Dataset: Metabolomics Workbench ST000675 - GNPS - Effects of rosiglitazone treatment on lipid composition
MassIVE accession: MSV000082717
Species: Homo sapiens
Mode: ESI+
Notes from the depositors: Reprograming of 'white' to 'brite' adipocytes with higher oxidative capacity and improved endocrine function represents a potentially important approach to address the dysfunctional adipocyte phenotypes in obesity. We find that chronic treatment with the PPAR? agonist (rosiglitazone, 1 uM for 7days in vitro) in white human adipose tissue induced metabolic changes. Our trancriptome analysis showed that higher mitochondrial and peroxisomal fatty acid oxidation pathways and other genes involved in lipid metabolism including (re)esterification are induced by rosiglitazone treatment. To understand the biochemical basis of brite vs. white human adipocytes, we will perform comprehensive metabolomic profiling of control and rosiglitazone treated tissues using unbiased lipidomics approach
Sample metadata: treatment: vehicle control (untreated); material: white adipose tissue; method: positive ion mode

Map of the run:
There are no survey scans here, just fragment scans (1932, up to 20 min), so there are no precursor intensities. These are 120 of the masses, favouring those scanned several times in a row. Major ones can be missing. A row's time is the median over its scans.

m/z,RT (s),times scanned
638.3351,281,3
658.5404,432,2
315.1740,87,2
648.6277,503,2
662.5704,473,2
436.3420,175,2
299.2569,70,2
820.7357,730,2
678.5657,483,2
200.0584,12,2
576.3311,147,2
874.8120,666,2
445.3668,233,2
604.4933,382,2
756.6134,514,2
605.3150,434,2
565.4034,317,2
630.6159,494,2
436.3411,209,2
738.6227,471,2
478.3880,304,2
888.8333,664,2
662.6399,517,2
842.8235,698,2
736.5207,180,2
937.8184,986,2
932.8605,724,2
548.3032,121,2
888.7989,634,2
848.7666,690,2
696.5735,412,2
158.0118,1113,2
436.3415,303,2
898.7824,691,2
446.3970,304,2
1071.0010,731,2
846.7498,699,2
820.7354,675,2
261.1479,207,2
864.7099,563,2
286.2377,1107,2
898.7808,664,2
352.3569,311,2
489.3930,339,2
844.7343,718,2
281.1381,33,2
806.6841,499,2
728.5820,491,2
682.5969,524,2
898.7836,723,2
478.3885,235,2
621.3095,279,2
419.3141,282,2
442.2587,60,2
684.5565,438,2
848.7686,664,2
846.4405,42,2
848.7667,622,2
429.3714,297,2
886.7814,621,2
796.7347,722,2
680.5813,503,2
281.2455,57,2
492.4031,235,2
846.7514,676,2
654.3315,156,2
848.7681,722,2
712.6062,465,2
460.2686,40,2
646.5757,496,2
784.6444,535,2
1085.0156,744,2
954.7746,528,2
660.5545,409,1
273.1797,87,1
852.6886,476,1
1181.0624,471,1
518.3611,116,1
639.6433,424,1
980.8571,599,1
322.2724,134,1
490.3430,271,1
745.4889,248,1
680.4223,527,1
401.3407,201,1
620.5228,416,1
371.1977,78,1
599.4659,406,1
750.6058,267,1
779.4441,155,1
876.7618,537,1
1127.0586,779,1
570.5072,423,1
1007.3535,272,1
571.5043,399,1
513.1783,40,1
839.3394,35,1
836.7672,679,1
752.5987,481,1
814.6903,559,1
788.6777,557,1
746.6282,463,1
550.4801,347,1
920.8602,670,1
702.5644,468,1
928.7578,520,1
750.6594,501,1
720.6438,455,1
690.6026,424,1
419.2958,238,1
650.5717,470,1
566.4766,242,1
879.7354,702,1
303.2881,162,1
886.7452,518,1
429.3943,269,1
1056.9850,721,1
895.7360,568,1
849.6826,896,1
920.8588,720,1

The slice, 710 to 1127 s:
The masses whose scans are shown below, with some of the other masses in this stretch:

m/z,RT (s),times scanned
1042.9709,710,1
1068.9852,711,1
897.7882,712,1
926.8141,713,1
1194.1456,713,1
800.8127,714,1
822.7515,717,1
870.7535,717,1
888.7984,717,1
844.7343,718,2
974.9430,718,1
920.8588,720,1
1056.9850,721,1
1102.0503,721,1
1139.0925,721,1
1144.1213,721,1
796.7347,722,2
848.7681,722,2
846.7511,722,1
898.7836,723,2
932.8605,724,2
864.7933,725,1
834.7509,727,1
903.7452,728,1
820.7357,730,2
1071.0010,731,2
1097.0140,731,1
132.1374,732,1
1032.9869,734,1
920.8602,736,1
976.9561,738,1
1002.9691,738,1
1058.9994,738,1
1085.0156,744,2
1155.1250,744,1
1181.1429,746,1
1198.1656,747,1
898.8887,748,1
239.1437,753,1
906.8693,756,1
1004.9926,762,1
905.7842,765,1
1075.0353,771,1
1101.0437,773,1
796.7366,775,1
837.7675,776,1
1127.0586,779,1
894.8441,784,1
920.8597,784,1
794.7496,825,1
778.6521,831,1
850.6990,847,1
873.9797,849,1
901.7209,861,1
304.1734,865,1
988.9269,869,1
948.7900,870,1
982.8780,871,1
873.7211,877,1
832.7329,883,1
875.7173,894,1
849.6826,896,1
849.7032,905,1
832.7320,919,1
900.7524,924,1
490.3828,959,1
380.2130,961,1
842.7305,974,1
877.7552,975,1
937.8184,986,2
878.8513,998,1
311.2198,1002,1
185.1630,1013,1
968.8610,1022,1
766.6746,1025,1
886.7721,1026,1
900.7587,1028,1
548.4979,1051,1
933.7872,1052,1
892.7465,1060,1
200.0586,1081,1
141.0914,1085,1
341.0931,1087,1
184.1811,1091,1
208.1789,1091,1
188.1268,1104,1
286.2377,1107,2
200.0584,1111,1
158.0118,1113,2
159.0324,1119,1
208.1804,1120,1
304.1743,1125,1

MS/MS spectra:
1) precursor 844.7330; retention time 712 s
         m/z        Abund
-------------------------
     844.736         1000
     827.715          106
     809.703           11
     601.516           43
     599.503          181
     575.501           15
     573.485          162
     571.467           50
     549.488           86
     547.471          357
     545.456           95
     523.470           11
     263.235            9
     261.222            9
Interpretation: triacylglycerol; TG 50:4; C53H94O6; [M+NH4]+.
Assigned peaks: m/z 844.736 precursor; m/z 827.715 C53H95O6+ loss of NH3; m/z 601.516 C39H69O4+; m/z 599.503 C39H67O4+; m/z 575.501 C37H67O4+; m/z 573.485 C37H65O4+; m/z 549.488 C35H65O4+; m/z 547.471 C35H63O4+; m/z 545.456 C35H61O4+

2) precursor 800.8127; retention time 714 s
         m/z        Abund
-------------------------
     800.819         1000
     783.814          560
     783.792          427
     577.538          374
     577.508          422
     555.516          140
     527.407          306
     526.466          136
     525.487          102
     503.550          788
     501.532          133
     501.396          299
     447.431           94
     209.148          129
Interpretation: Losses from the precursor: NH3 to 783.792.

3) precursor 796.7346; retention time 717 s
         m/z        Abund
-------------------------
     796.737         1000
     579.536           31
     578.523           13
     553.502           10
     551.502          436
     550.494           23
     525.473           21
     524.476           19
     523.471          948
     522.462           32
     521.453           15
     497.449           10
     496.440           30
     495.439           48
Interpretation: Level 3: TG 46:0 | C49H94O6 | [M+NH4]+. Only the total of carbons and double bonds is known.
Assigned peaks: m/z 796.737 precursor; m/z 551.502 C35H67O4+; m/z 523.471 C33H63O4+; m/z 495.439 C31H59O4+

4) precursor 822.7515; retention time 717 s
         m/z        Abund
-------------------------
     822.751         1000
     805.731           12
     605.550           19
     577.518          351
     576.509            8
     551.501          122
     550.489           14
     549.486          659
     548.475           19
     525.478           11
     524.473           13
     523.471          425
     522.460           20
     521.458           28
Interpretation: Level 3: TG 48:1 | C51H96O6 | [M+NH4]+.
Assigned peaks: m/z 822.751 precursor; m/z 577.518 C37H69O4+; m/z 551.501 C35H67O4+; m/z 549.486 C35H65O4+; m/z 523.471 C33H63O4+; m/z 521.458 C33H61O4+

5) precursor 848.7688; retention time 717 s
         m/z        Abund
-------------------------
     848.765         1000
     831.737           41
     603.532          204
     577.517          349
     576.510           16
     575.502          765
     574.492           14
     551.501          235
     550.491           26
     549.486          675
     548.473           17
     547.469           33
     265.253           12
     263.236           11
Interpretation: Level 3: TG 50:2 | C53H98O6 | [M+NH4]+.
Assigned peaks: m/z 848.765 precursor; m/z 603.532 C39H71O4+; m/z 577.517 C37H69O4+; m/z 575.502 C37H67O4+; m/z 551.501 C35H67O4+; m/z 549.486 C35H65O4+; m/z 547.469 C35H63O4+

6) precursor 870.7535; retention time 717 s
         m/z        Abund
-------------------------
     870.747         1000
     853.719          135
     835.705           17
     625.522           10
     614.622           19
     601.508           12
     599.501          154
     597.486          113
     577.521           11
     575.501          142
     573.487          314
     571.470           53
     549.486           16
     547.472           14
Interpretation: Level 4: C55H100NO6+.
Assigned peaks: m/z 870.747 precursor; m/z 614.622 C42H80NO+; m/z 599.501 C39H67O4+; m/z 597.486 C39H65O4+; m/z 575.501 C37H67O4+; m/z 573.487 C37H65O4+; m/z 571.470 C37H63O4+; m/z 549.486 C35H65O4+; m/z 547.472 C35H63O4+

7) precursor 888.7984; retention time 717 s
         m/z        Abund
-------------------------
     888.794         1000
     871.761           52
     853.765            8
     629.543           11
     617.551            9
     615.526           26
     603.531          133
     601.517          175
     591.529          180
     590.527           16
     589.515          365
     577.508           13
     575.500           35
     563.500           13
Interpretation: [M+NH4]+ of TG 53:3, C56H102O6 (rule-based lipid annotation).
Assigned peaks: m/z 888.794 precursor; m/z 603.531 C39H71O4+; m/z 601.517 C39H69O4+; m/z 589.515 C38H69O4+; m/z 575.500 C37H67O4+

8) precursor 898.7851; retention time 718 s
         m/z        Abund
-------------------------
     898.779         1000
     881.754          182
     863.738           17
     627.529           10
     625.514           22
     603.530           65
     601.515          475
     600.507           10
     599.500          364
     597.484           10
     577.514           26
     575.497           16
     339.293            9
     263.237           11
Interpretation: triacylglycerol; TG 54:5; C57H100O6; [M+NH4]+. Only the total of carbons and double bonds is known.
Assigned peaks: m/z 898.779 precursor; m/z 881.754 C57H101O6+ loss of NH3; m/z 601.515 C39H69O4+; m/z 599.500 C39H67O4+

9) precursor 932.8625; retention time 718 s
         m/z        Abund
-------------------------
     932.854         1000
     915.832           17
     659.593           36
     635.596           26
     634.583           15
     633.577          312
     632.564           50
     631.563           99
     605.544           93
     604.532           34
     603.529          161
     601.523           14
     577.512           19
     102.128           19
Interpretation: Lipid: TG 56:2 (C59H110O6, [M+NH4]+). Sum composition; the individual chains are not resolved.
Assigned peaks: m/z 932.854 precursor; m/z 915.832 C59H111O6+ loss of NH3; m/z 659.593 C43H79O4+; m/z 635.596 C41H79O4+; m/z 633.577 C41H77O4+; m/z 632.564 C40H74NO4+; m/z 631.563 C41H75O4+; m/z 102.128 C6H16N+

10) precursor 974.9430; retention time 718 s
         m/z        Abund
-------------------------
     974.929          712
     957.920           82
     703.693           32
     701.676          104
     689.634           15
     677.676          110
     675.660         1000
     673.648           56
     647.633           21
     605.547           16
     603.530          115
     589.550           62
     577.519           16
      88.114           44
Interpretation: Tentative composition C63H124NO5+.
Assigned peaks: m/z 957.920 C63H121O5+ loss of NH3; m/z 701.676 C47H89O3+; m/z 677.676 C45H89O3+; m/z 675.660 C45H87O3+; m/z 673.648 C45H85O3+

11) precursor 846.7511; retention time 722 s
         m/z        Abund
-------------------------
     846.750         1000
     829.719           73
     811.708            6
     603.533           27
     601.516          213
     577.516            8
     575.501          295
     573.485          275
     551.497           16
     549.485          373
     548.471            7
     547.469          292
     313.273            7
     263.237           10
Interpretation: Level 3: TG 50:3 | C53H96O6 | [M+NH4]+.
Assigned peaks: m/z 846.750 precursor; m/z 603.533 C39H71O4+; m/z 601.516 C39H69O4+; m/z 575.501 C37H67O4+; m/z 573.485 C37H65O4+; m/z 549.485 C35H65O4+; m/z 547.469 C35H63O4+

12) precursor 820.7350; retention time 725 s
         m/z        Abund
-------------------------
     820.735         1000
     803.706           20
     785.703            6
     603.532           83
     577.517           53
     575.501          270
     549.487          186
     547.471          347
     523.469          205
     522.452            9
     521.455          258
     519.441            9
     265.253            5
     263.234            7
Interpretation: Level 3: TG 48:2 | C51H94O6 | [M+NH4]+.
Assigned peaks: m/z 820.735 precursor; m/z 603.532 C39H71O4+; m/z 577.517 C37H69O4+; m/z 575.501 C37H67O4+; m/z 549.487 C35H65O4+; m/z 547.471 C35H63O4+; m/z 523.469 C33H63O4+; m/z 521.455 C33H61O4+

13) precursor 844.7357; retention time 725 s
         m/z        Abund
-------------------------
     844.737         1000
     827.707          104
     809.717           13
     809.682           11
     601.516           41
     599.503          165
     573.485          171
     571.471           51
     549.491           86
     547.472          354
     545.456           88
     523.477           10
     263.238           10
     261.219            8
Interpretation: Level 3: TG 50:4 | C53H94O6 | [M+NH4]+.
Assigned peaks: m/z 844.737 precursor; m/z 827.707 C53H95O6+ loss of NH3; m/z 601.516 C39H69O4+; m/z 599.503 C39H67O4+; m/z 573.485 C37H65O4+; m/z 571.471 C37H63O4+; m/z 549.491 C35H65O4+; m/z 547.472 C35H63O4+; m/z 545.456 C35H61O4+

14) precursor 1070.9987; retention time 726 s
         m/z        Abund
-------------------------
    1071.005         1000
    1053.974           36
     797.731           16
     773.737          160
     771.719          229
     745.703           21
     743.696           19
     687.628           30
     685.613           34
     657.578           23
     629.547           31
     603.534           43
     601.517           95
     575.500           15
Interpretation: Tentative composition C69H132NO6+.
Assigned peaks: m/z 1071.005 precursor; m/z 1053.974 C69H129O6+ loss of NH3; m/z 773.737 C51H97O4+; m/z 771.719 C51H95O4+; m/z 745.703 C49H93O4+; m/z 743.696 C49H91O4+; m/z 687.628 C45H83O4+; m/z 685.613 C45H81O4+; m/z 657.578 C43H77O4+; m/z 629.547 C41H73O4+; m/z 603.534 C39H71O4+; m/z 601.517 C39H69O4+

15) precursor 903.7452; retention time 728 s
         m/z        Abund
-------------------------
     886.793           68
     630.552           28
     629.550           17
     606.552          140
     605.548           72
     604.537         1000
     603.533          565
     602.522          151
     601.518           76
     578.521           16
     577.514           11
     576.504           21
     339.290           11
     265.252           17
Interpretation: Tentative composition C57H100NaO6+.

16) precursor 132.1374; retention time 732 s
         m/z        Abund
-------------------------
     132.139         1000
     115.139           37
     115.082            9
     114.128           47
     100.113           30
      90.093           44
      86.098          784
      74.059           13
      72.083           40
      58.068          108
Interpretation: Tentative composition C7H18NO+. The call may need more than this one scan.

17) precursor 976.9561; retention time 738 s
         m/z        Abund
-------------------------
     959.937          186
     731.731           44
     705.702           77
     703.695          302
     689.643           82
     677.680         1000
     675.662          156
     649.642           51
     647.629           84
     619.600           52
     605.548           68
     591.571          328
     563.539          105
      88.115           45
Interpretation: Tentative composition C63H126NO5+.
Assigned peaks: m/z 959.937 C63H123O5+ loss of NH3; m/z 731.731 C49H95O3+; m/z 703.695 C47H91O3+; m/z 677.680 C45H89O3+; m/z 675.662 C45H87O3+; m/z 647.629 C43H83O3+; m/z 619.600 C41H79O3+; m/z 591.571 C39H75O3+; m/z 563.539 C37H71O3+

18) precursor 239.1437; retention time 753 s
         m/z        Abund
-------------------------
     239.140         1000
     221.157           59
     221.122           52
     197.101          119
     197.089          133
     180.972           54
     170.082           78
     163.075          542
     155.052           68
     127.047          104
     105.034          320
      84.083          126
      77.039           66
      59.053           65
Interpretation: Low-mass fragments fit 77.039 C6H5+.

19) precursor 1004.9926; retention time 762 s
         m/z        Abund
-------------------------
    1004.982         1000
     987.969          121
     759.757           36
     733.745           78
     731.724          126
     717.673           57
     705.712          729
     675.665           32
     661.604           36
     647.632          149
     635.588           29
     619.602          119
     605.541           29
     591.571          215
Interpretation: Tentative composition C65H130NO5+.
Assigned peaks: m/z 987.969 C65H127O5+ loss of NH3; m/z 759.757 C51H99O3+; m/z 733.745 C49H97O3+; m/z 731.724 C49H95O3+; m/z 705.712 C47H93O3+; m/z 675.665 C45H87O3+; m/z 647.632 C43H83O3+; m/z 619.602 C41H79O3+; m/z 591.571 C39H75O3+

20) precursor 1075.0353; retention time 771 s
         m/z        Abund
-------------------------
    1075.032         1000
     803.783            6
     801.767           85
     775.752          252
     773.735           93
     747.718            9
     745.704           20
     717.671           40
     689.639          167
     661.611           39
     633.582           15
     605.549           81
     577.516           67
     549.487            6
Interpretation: Tentative composition C69H136NO6+.
Assigned peaks: m/z 1075.032 precursor; m/z 801.767 C53H101O4+; m/z 775.752 C51H99O4+; m/z 773.735 C51H97O4+; m/z 745.704 C49H93O4+; m/z 717.671 C47H89O4+; m/z 689.639 C45H85O4+; m/z 661.611 C43H81O4+; m/z 633.582 C41H77O4+; m/z 605.549 C39H73O4+

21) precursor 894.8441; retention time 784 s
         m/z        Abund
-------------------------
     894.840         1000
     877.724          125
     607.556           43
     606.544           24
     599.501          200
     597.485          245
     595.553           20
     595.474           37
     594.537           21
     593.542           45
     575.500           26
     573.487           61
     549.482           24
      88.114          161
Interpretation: Tentative composition C56H112NO6+.

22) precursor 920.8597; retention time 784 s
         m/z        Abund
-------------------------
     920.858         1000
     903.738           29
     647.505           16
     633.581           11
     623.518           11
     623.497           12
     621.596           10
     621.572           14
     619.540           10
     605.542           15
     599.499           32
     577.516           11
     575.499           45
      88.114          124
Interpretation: Tentative composition C58H114NO6+.

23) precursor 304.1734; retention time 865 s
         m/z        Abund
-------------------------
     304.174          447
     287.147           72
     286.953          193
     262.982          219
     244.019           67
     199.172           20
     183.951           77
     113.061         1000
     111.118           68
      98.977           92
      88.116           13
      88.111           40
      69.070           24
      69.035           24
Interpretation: Tentative composition C14H26NO6+. The call may need more than this one scan.
Candidates for C14H22O6 [M+NH4]+, with the chance of each: C=C(C)C(=O)OCCOCCOCCOC(=O)C(=C)C (0.33); other (0.67)
Assigned peaks: m/z 304.174 precursor; m/z 287.147 C14H23O6+ loss of NH3; m/z 113.061 C6H9O2+; m/z 111.118 C8H15+

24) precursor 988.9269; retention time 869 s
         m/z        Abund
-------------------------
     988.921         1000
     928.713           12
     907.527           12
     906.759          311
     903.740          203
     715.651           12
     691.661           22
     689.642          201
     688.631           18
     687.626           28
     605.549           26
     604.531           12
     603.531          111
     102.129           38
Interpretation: Composition C63H122NO6+; not identified further.

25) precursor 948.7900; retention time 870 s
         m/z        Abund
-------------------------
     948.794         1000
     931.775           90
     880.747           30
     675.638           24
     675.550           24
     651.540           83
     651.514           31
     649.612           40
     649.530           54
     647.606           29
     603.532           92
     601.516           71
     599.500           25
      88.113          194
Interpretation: Low-mass fragments fit 88.113 C5H14N+.

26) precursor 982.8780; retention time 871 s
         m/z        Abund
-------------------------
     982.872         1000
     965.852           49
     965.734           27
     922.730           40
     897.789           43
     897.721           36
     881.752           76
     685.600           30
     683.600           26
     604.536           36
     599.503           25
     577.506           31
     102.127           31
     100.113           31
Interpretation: Composition C63H116NO6+; not identified further.
Assigned peaks: m/z 982.872 precursor; m/z 965.852 C63H113O6+ loss of NH3; m/z 897.789 C58H105O6+ loss of C5H11N; m/z 685.600 C44H79NO4+•; m/z 683.600 C45H79O4+; m/z 599.503 C39H67O4+; m/z 577.506 C36H67NO4+•

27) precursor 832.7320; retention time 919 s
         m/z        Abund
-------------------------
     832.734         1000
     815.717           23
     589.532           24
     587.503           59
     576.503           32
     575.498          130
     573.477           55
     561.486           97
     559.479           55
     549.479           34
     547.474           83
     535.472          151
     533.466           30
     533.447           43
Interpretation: Tentative composition C52H98NO6+.
Assigned peaks: m/z 832.734 precursor; m/z 815.717 C52H95O6+ loss of NH3; m/z 587.503 C38H67O4+; m/z 573.477 C36H63NO4+•; m/z 561.486 C36H65O4+; m/z 549.479 C34H63NO4+•; m/z 547.474 C35H63O4+; m/z 535.472 C34H63O4+; m/z 533.447 C33H59NO4+•

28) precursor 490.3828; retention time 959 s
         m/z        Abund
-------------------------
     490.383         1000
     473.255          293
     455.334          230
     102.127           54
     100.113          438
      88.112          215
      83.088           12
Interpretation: Low-mass fragments fit 102.127 C6H16N+, 100.113 C6H14N+, 88.112 C5H14N+.

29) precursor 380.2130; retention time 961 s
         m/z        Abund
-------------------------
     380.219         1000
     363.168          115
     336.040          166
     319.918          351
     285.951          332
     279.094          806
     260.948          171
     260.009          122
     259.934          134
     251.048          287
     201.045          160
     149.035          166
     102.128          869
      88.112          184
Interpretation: Low-mass fragments fit 102.128 C6H16N+, 88.112 C5H14N+.

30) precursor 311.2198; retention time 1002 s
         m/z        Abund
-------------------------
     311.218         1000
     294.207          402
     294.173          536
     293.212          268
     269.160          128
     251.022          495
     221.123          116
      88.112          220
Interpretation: Losses from the precursor: H2O to 293.212. Low-mass fragments fit 88.112 C5H14N+.

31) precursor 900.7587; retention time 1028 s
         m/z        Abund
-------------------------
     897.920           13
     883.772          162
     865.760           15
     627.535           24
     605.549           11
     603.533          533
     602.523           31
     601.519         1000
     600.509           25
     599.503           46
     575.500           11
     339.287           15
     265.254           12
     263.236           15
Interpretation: Likely formula C56H98O7 ([M+NH4]+, ion C56H102NO7+).
Assigned peaks: m/z 603.533 C39H71O4+; m/z 601.519 C39H69O4+; m/z 599.503 C39H67O4+

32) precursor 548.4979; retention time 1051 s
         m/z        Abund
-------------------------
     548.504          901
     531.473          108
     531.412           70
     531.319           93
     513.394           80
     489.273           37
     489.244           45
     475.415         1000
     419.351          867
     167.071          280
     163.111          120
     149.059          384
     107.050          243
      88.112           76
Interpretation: Likely Irganox 1076, CCCCCCCCCCCCCCCCCCOC(=O)CCc1cc(C(C)(C)C)c(O)c(C(C)(C)C)c1 or a close isomer (C35H62O3, [M+NH4]+). Likely class: Fatty Acyls.
Candidates for C35H62O3 [M+NH4]+, with the chance of each: Irganox 1076, CCCCCCCCCCCCCCCCCCOC(=O)CCc1cc(C(C)(C)C)c(O)c(C(C)(C)C)c1 (0.38); octadecyl 3-(2,3-ditert-butyl-4-hydroxyphenyl)propanoate, CCCCCCCCCCCCCCCCCCOC(=O)CCc1ccc(O)c(C(C)(C)C)c1C(C)(C)C (0.03); other (0.59)
Assigned peaks: m/z 548.504 precursor; m/z 531.473 C35H63O3+ loss of NH3; m/z 475.415 C31H55O3+ loss of C4H11N; m/z 419.351 C27H47O3+; m/z 167.071 C9H11O3+; m/z 163.111 C11H15O+; m/z 149.059 C9H9O2+

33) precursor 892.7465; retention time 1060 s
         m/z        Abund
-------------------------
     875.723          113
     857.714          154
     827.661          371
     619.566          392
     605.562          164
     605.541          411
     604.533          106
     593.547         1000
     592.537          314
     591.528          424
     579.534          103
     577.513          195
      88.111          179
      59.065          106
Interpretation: Losses from the precursor: NH3 to 875.723, H2O + NH3 to 857.714. Low-mass fragments fit 88.111 C5H14N+.

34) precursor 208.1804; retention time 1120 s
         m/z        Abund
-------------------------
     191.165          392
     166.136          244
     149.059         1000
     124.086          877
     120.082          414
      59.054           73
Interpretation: Tentative composition C12H22N3+. The call may need more than this one scan.

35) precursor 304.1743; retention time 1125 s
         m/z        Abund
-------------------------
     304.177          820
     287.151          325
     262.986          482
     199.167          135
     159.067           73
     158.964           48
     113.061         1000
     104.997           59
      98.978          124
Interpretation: Tentative composition C14H26NO6+. A better scan would help confirm this.

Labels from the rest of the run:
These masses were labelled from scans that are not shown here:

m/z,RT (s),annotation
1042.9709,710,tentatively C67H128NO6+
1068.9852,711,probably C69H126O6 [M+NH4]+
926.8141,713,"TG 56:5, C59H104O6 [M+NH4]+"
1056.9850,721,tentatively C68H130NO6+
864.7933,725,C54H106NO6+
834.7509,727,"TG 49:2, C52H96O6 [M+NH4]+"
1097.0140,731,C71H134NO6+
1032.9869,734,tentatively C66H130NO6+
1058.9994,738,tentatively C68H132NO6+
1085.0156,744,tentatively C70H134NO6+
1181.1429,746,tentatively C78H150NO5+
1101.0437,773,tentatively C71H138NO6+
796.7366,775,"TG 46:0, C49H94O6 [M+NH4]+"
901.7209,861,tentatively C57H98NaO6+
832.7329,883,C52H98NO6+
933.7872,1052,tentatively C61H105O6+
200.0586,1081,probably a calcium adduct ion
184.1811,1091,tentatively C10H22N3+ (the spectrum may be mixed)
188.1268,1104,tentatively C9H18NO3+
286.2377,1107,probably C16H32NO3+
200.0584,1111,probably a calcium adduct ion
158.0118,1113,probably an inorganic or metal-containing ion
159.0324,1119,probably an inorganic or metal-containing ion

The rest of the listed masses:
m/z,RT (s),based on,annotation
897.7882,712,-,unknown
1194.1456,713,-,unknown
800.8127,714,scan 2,unknown
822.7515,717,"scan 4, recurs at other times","TG 48:1, C51H96O6 [M+NH4]+ (perhaps background, or a peak's tail)"
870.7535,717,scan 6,C55H100NO6+
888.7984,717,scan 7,"TG 53:3, C56H102O6 [M+NH4]+"
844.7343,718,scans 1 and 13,"TG 50:4, C53H94O6 [M+NH4]+"
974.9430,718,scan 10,tentatively C63H124NO5+
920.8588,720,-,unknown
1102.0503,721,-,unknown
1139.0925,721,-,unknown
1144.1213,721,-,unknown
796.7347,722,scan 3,"TG 46:0, C49H94O6 [M+NH4]+"
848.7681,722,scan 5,"TG 50:2, C53H98O6 [M+NH4]+"
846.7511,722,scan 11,"TG 50:3, C53H96O6 [M+NH4]+"
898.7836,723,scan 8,"TG 54:5, C57H100O6 [M+NH4]+"
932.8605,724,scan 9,"TG 56:2, C59H110O6 [M+NH4]+"
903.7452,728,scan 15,tentatively C57H100NaO6+
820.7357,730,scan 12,"TG 48:2, C51H94O6 [M+NH4]+"
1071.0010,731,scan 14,tentatively C69H132NO6+
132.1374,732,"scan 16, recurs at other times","tentatively C7H18NO+ (perhaps background, or a peak's tail)"
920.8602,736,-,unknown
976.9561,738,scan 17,tentatively C63H126NO5+
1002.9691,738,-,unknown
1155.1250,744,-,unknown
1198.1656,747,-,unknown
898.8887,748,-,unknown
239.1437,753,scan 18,unknown
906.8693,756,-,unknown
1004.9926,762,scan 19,tentatively C65H130NO5+
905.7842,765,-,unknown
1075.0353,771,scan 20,tentatively C69H136NO6+
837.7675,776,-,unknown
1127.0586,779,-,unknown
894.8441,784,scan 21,tentatively C56H112NO6+
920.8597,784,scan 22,tentatively C58H114NO6+
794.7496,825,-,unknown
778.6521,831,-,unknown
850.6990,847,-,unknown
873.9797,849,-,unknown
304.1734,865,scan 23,tentatively C14H26NO6+
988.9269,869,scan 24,probably C63H122NO6+
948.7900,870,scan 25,unknown
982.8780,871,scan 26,C63H116NO6+
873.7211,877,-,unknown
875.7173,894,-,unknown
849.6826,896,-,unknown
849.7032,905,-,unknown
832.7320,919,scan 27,tentatively C52H98NO6+
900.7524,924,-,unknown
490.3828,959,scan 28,unknown
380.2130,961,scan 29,unknown
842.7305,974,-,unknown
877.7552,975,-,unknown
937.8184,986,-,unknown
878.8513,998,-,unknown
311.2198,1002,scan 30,unknown
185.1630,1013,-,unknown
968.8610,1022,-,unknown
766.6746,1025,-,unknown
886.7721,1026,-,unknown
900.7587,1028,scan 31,probably C56H98O7 [M+NH4]+
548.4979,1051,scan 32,"likely Irganox 1076 or an isomer, C35H62O3 [M+NH4]+, usually a lab contaminant"
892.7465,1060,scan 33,unknown
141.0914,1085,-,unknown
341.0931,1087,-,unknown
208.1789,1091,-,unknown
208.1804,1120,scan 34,tentatively C12H22N3+
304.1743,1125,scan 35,tentatively C14H26NO6+